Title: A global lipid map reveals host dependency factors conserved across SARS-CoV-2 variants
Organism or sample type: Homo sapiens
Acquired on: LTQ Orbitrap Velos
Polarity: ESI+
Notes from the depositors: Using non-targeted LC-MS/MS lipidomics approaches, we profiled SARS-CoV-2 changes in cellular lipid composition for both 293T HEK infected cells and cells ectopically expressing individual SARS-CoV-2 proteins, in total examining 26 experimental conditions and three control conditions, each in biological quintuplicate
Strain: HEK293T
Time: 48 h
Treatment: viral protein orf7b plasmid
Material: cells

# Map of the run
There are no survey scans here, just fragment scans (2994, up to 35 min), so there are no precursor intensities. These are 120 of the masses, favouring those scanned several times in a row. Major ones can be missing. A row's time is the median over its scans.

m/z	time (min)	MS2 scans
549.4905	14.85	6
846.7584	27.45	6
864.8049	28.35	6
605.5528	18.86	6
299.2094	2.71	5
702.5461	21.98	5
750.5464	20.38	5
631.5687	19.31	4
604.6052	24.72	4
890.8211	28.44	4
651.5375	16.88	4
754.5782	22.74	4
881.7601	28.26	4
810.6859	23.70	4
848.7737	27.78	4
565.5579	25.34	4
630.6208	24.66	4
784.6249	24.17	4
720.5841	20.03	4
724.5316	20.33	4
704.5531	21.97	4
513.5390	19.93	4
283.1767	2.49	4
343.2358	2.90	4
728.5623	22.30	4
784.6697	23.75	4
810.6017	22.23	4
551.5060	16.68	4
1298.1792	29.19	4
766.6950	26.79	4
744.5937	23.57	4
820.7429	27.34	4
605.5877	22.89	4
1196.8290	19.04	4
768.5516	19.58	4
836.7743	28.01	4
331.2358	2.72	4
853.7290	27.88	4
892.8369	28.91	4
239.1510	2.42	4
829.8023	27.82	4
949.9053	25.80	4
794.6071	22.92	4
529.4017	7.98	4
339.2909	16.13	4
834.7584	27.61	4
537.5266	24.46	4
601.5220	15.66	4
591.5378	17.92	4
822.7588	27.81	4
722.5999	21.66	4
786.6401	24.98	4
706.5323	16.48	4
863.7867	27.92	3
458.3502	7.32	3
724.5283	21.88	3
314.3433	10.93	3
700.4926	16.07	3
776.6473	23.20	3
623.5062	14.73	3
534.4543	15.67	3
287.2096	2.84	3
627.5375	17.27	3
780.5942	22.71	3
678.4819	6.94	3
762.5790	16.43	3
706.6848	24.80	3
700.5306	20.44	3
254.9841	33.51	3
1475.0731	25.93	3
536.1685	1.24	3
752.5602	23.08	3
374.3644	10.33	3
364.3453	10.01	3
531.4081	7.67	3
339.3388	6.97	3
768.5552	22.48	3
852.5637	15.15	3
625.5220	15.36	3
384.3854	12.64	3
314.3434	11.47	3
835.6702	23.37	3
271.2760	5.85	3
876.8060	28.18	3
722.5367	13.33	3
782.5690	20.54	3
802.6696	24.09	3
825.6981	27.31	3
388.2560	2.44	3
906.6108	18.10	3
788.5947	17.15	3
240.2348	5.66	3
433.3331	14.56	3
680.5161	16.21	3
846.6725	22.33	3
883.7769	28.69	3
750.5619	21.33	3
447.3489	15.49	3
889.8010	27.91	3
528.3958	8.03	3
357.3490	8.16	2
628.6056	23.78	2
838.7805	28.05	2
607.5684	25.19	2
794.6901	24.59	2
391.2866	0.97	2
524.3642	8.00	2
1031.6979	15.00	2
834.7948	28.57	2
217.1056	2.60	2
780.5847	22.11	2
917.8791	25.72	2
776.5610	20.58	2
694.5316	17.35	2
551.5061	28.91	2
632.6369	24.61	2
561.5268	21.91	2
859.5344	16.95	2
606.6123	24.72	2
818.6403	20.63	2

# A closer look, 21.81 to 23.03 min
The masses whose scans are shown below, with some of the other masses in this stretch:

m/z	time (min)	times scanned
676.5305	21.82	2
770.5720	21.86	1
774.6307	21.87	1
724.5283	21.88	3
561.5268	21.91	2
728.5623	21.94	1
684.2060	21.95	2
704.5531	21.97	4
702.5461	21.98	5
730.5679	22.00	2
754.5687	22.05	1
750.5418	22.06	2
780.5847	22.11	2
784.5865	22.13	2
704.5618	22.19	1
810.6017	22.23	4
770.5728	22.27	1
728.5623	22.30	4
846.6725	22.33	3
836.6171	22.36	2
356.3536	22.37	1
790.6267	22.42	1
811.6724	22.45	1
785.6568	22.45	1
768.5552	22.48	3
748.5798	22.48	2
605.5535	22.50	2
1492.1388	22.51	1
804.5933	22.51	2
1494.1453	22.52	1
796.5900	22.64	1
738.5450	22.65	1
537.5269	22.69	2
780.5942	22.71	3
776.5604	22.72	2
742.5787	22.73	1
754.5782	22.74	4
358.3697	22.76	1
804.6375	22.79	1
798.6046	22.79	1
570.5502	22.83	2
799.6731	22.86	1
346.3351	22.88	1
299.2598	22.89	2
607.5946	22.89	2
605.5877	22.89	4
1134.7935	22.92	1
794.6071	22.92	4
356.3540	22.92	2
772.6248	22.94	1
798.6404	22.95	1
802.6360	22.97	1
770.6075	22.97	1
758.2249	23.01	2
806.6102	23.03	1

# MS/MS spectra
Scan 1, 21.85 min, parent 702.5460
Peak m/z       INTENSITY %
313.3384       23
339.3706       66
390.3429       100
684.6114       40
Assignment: Best ion formula, uncertain: C39H77NO7P+. A better scan would help confirm this. Some main peaks are unassigned, so the spectrum may be mixed.

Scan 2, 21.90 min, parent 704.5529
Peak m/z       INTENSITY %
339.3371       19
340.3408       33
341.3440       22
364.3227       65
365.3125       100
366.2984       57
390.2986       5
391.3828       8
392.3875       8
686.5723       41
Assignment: Best ion formula, uncertain: C39H77NO7P+. The selected precursor is its M+2 isotope peak.

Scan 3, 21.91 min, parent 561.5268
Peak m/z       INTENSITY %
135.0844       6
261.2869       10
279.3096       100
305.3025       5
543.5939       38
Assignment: Best ion formula, uncertain: C37H69O3+. A better scan would help confirm this. Some main peaks are unassigned, so the spectrum may be mixed.

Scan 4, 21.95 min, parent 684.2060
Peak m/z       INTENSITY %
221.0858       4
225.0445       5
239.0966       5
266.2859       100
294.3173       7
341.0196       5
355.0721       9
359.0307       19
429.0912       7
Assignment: Likely siloxane background ion. Confidence 0.95.

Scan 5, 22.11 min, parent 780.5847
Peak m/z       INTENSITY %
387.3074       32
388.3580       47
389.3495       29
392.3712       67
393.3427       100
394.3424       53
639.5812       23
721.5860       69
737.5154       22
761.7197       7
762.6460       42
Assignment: Best ion formula, uncertain: C45H81NO7P+. The selected precursor is its M+2 isotope peak.

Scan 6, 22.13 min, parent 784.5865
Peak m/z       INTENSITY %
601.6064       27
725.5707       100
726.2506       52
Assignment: Best ion formula, uncertain: C42H84NNaO8P+. A better scan would help confirm this.

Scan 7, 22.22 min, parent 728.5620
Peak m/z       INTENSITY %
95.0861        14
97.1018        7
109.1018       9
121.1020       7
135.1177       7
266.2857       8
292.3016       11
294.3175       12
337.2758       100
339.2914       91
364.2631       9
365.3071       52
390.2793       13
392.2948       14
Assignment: Likely formula C41H78NO7P ([M+H]+, ion C41H79NO7P+). Confidence 1.00. Likely class: Glycerophospholipids.
Annotated peaks:
- 95.0861: C7H11+
- 97.1018: C7H13+
- 109.1018: C8H13+
- 121.1020: C9H13+
- 135.1177: C10H15+
- 266.2857: C18H36N+
- 292.3016: C20H38N+
- 294.3175: C20H40N+
- 337.2758: C21H37O3+
- 339.2914: C21H39O3+
- 364.2631: C18H39NO4P+
- 365.3071: C23H41O3+
- 390.2793: C20H41NO4P+
- 392.2948: C20H43NO4P+

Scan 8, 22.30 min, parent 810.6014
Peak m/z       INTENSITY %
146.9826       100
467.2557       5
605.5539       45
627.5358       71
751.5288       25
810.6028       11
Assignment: Best ion formula, uncertain: C44H86NNaO8P+. A better scan would help confirm this. Confidence 0.89.
Annotated peaks:
- 146.9826: C2H5NaO4P+
- 467.2557: C23H41NaO6P+
- 605.5539: C39H73O4+
- 751.5288: C41H77NaO8P+
- 810.6028: C44H86NNaO8P+ precursor

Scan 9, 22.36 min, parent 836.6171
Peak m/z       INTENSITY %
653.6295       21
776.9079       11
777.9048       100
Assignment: Best ion formula, uncertain: C46H88NNaO8P+. A better scan would help confirm this. Some main peaks are unassigned, so the spectrum may be mixed.

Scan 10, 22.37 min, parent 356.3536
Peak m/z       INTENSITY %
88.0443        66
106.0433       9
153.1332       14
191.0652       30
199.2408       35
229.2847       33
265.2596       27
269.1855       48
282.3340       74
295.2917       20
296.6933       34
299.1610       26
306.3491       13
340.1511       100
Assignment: Best ion formula, uncertain: C22H46NO2+. Some main peaks are unassigned, so the spectrum may be mixed.

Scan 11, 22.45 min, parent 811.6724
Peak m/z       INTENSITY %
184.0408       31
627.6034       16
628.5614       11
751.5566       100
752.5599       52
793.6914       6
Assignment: Best ion formula, uncertain: C47H92N2O6P+. A better scan would help confirm this. Some main peaks are unassigned, so the spectrum may be mixed.

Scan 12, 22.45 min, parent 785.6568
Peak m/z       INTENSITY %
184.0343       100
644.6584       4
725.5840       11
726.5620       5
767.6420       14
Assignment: Best ion formula, uncertain: C45H90N2O6P+. A better scan would help confirm this. Some main peaks are unassigned, so the spectrum may be mixed.

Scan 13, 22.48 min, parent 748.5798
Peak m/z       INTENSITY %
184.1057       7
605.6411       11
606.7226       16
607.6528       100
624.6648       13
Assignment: Best ion formula, uncertain: C41H81NO8P+. The selected precursor is its M+2 isotope peak.

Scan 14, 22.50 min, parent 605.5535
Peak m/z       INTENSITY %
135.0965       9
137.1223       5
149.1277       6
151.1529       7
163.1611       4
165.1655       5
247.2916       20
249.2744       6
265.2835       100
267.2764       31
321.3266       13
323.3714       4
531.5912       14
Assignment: Best ion formula, uncertain: C39H73O4+. A better scan would help confirm this. Some main peaks are unassigned, so the spectrum may be mixed.

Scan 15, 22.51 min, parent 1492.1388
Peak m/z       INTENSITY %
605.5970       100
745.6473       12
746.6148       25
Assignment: The ion is C82H161N2O16P2+. Another ion of the same compound would help confirm this. Some main peaks are unassigned, so the spectrum may be mixed.

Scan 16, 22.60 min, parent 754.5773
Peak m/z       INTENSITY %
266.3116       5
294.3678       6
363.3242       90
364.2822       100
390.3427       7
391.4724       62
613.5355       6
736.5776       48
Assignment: Best ion formula, uncertain: C43H81NO7P+. A better scan would help confirm this.

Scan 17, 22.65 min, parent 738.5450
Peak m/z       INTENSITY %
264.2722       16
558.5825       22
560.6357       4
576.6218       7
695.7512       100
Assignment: The ion is C40H78NNaO7P+. A better scan would help confirm this. Some main peaks are unassigned, so the spectrum may be mixed.

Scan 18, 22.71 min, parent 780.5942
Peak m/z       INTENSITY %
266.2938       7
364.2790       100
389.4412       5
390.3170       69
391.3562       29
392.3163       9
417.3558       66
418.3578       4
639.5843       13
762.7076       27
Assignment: Best ion formula, uncertain: C45H83NO7P+. A better scan would help confirm this. Confidence 0.75.
Annotated peaks:
- 390.3170: C28H40N+

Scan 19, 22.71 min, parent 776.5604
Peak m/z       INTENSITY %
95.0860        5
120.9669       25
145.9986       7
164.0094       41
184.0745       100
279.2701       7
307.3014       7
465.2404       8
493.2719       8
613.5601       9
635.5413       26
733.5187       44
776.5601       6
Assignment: Best ion formula, uncertain: C43H80NNaO7P+. Confidence 0.54.
Annotated peaks:
- 95.0860: C7H11+
- 145.9986: C2H6NNaO3P+
- 164.0094: C2H8NNaO4P+
- 279.2701: C19H35O+
- 307.3014: C21H39O+
- 465.2404: C23H39NaO6P+
- 493.2719: C25H43NaO6P+
- 613.5601: C41H73O3+
- 733.5187: C41H75NaO7P+
- 776.5601: C43H80NNaO7P+ precursor

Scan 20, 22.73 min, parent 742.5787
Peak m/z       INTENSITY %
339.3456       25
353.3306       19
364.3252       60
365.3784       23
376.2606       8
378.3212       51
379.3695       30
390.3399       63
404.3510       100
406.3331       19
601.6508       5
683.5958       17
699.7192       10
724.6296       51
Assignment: Best ion formula, uncertain: C42H81NO7P+. A better scan would help confirm this.

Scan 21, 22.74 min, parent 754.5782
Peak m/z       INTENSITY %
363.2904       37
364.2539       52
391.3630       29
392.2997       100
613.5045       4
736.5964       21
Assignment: The ion is C43H81NO7P+. A better scan would help confirm this.

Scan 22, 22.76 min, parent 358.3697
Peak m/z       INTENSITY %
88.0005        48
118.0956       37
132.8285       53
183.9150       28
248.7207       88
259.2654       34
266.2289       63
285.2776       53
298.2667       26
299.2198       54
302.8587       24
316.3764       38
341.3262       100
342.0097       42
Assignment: The ion is C22H48NO2+.

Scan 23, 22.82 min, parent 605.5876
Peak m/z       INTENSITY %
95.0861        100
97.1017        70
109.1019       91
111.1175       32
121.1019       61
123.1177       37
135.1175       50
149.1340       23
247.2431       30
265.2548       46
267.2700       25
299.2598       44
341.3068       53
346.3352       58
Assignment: Likely inorganic or metal-containing ion. A better scan would help confirm this. Confidence 0.78.

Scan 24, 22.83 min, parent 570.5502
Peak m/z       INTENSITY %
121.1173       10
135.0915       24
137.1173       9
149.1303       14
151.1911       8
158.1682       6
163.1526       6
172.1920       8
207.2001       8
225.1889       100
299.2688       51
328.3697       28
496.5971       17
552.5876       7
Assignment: Best ion formula, uncertain: C35H72NO4+. A better scan would help confirm this. Some main peaks are unassigned, so the spectrum may be mixed.

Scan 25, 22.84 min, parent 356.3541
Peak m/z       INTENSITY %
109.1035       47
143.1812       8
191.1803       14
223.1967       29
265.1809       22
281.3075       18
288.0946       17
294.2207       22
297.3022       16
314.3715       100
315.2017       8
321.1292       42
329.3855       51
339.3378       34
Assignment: Best ion formula, uncertain: C22H46NO2+. Some main peaks are unassigned, so the spectrum may be mixed.

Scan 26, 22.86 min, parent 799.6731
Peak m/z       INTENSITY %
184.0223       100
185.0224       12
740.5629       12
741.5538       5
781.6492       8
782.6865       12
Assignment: Best ion formula, uncertain: C46H92N2O6P+. A better scan would help confirm this.

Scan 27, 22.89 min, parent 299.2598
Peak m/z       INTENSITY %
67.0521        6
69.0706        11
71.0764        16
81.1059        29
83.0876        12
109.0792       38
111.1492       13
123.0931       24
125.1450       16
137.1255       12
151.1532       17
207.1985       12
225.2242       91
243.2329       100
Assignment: Best ion formula, uncertain: C18H35O3+. A better scan would help confirm this. Some main peaks are unassigned, so the spectrum may be mixed.

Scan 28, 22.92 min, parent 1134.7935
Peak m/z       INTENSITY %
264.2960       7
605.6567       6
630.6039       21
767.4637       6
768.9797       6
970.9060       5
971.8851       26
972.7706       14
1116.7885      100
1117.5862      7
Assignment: Best ion formula, uncertain: C60H112NO18+.

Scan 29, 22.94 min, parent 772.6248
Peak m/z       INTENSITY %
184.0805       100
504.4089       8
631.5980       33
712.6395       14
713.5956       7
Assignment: Best ion formula, uncertain: C44H87NO7P+. A better scan would help confirm this.

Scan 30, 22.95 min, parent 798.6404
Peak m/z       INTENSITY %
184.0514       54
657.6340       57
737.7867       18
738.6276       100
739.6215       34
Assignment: Best ion formula, uncertain: C46H89NO7P+. A better scan would help confirm this.

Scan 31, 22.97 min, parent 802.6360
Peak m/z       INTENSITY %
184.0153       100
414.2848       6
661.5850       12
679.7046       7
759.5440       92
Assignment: Best ion formula, uncertain: C45H89NO8P+. A better scan would help confirm this.

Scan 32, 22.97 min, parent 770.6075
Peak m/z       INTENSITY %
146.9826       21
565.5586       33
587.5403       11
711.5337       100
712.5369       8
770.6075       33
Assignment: Likely formula C42H86NO7P ([M+Na]+, ion C42H86NNaO7P+). Confidence 0.87. Likely class: Glycerophospholipids.
Annotated peaks:
- 146.9826: C2H5NaO4P+
- 565.5586: C37H73O3+
- 587.5403: C37H72NaO3+
- 711.5337: C39H77NaO7P+
- 770.6075: C42H86NNaO7P+ precursor

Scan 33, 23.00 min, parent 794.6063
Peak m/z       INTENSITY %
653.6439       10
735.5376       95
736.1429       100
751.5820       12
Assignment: The ion is C44H86NNaO7P+. A better scan would help confirm this. Some main peaks are unassigned, so the spectrum may be mixed.

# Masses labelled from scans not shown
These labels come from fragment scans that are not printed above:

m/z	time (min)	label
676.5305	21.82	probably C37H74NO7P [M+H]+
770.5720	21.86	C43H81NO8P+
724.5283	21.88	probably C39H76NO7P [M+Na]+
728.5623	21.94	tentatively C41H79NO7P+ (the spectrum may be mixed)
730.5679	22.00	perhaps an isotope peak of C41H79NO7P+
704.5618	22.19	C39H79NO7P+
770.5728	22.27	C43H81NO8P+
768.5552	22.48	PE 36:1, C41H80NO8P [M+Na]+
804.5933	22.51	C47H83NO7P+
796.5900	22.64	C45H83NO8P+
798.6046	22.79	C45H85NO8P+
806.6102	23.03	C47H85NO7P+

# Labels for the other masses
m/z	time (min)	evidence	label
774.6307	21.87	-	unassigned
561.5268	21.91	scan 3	tentatively C37H69O3+ (the spectrum may be mixed)
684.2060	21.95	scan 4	probably a siloxane background ion
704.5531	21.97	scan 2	perhaps an isotope peak of C39H77NO7P+
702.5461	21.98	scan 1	tentatively C39H77NO7P+ (the spectrum may be mixed)
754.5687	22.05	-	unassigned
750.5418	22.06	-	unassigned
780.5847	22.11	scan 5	perhaps an isotope peak of C45H81NO7P+
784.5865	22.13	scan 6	tentatively C42H84NNaO8P+
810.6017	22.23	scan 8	tentatively C44H86NNaO8P+
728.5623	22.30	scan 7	probably C41H78NO7P [M+H]+
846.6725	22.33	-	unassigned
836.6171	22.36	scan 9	tentatively C46H88NNaO8P+ (the spectrum may be mixed)
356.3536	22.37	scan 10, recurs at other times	tentatively C22H46NO2+ (the spectrum may be mixed) (perhaps background, or a peak's tail)
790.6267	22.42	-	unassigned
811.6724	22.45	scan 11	tentatively C47H92N2O6P+ (the spectrum may be mixed)
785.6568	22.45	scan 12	tentatively C45H90N2O6P+ (the spectrum may be mixed)
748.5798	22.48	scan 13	perhaps an isotope peak of C41H81NO8P+
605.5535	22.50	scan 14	tentatively C39H73O4+ (the spectrum may be mixed)
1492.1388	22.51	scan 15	probably C82H161N2O16P2+ (the spectrum may be mixed)
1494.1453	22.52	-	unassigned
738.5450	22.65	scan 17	probably C40H78NNaO7P+ (the spectrum may be mixed)
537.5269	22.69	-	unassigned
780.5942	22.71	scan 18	tentatively C45H83NO7P+
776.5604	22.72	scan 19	tentatively C43H80NNaO7P+
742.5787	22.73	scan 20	tentatively C42H81NO7P+
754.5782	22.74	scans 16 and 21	tentatively C43H81NO7P+
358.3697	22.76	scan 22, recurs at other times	probably C22H48NO2+ (perhaps background, or a peak's tail)
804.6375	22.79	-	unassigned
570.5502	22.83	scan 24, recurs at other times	tentatively C35H72NO4+ (the spectrum may be mixed) (perhaps background, or a peak's tail)
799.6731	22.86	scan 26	tentatively C46H92N2O6P+
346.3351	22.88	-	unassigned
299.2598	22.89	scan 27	tentatively C18H35O3+ (the spectrum may be mixed)
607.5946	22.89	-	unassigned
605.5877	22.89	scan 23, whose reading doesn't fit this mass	unassigned
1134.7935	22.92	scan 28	tentatively C60H112NO18+
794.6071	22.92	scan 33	probably C44H86NNaO7P+ (the spectrum may be mixed)
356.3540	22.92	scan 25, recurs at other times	tentatively C22H46NO2+ (the spectrum may be mixed) (perhaps background, or a peak's tail)
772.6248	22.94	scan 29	tentatively C44H87NO7P+
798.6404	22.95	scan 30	tentatively C46H89NO7P+
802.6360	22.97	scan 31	tentatively C45H89NO8P+
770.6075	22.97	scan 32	probably C42H86NO7P [M+Na]+
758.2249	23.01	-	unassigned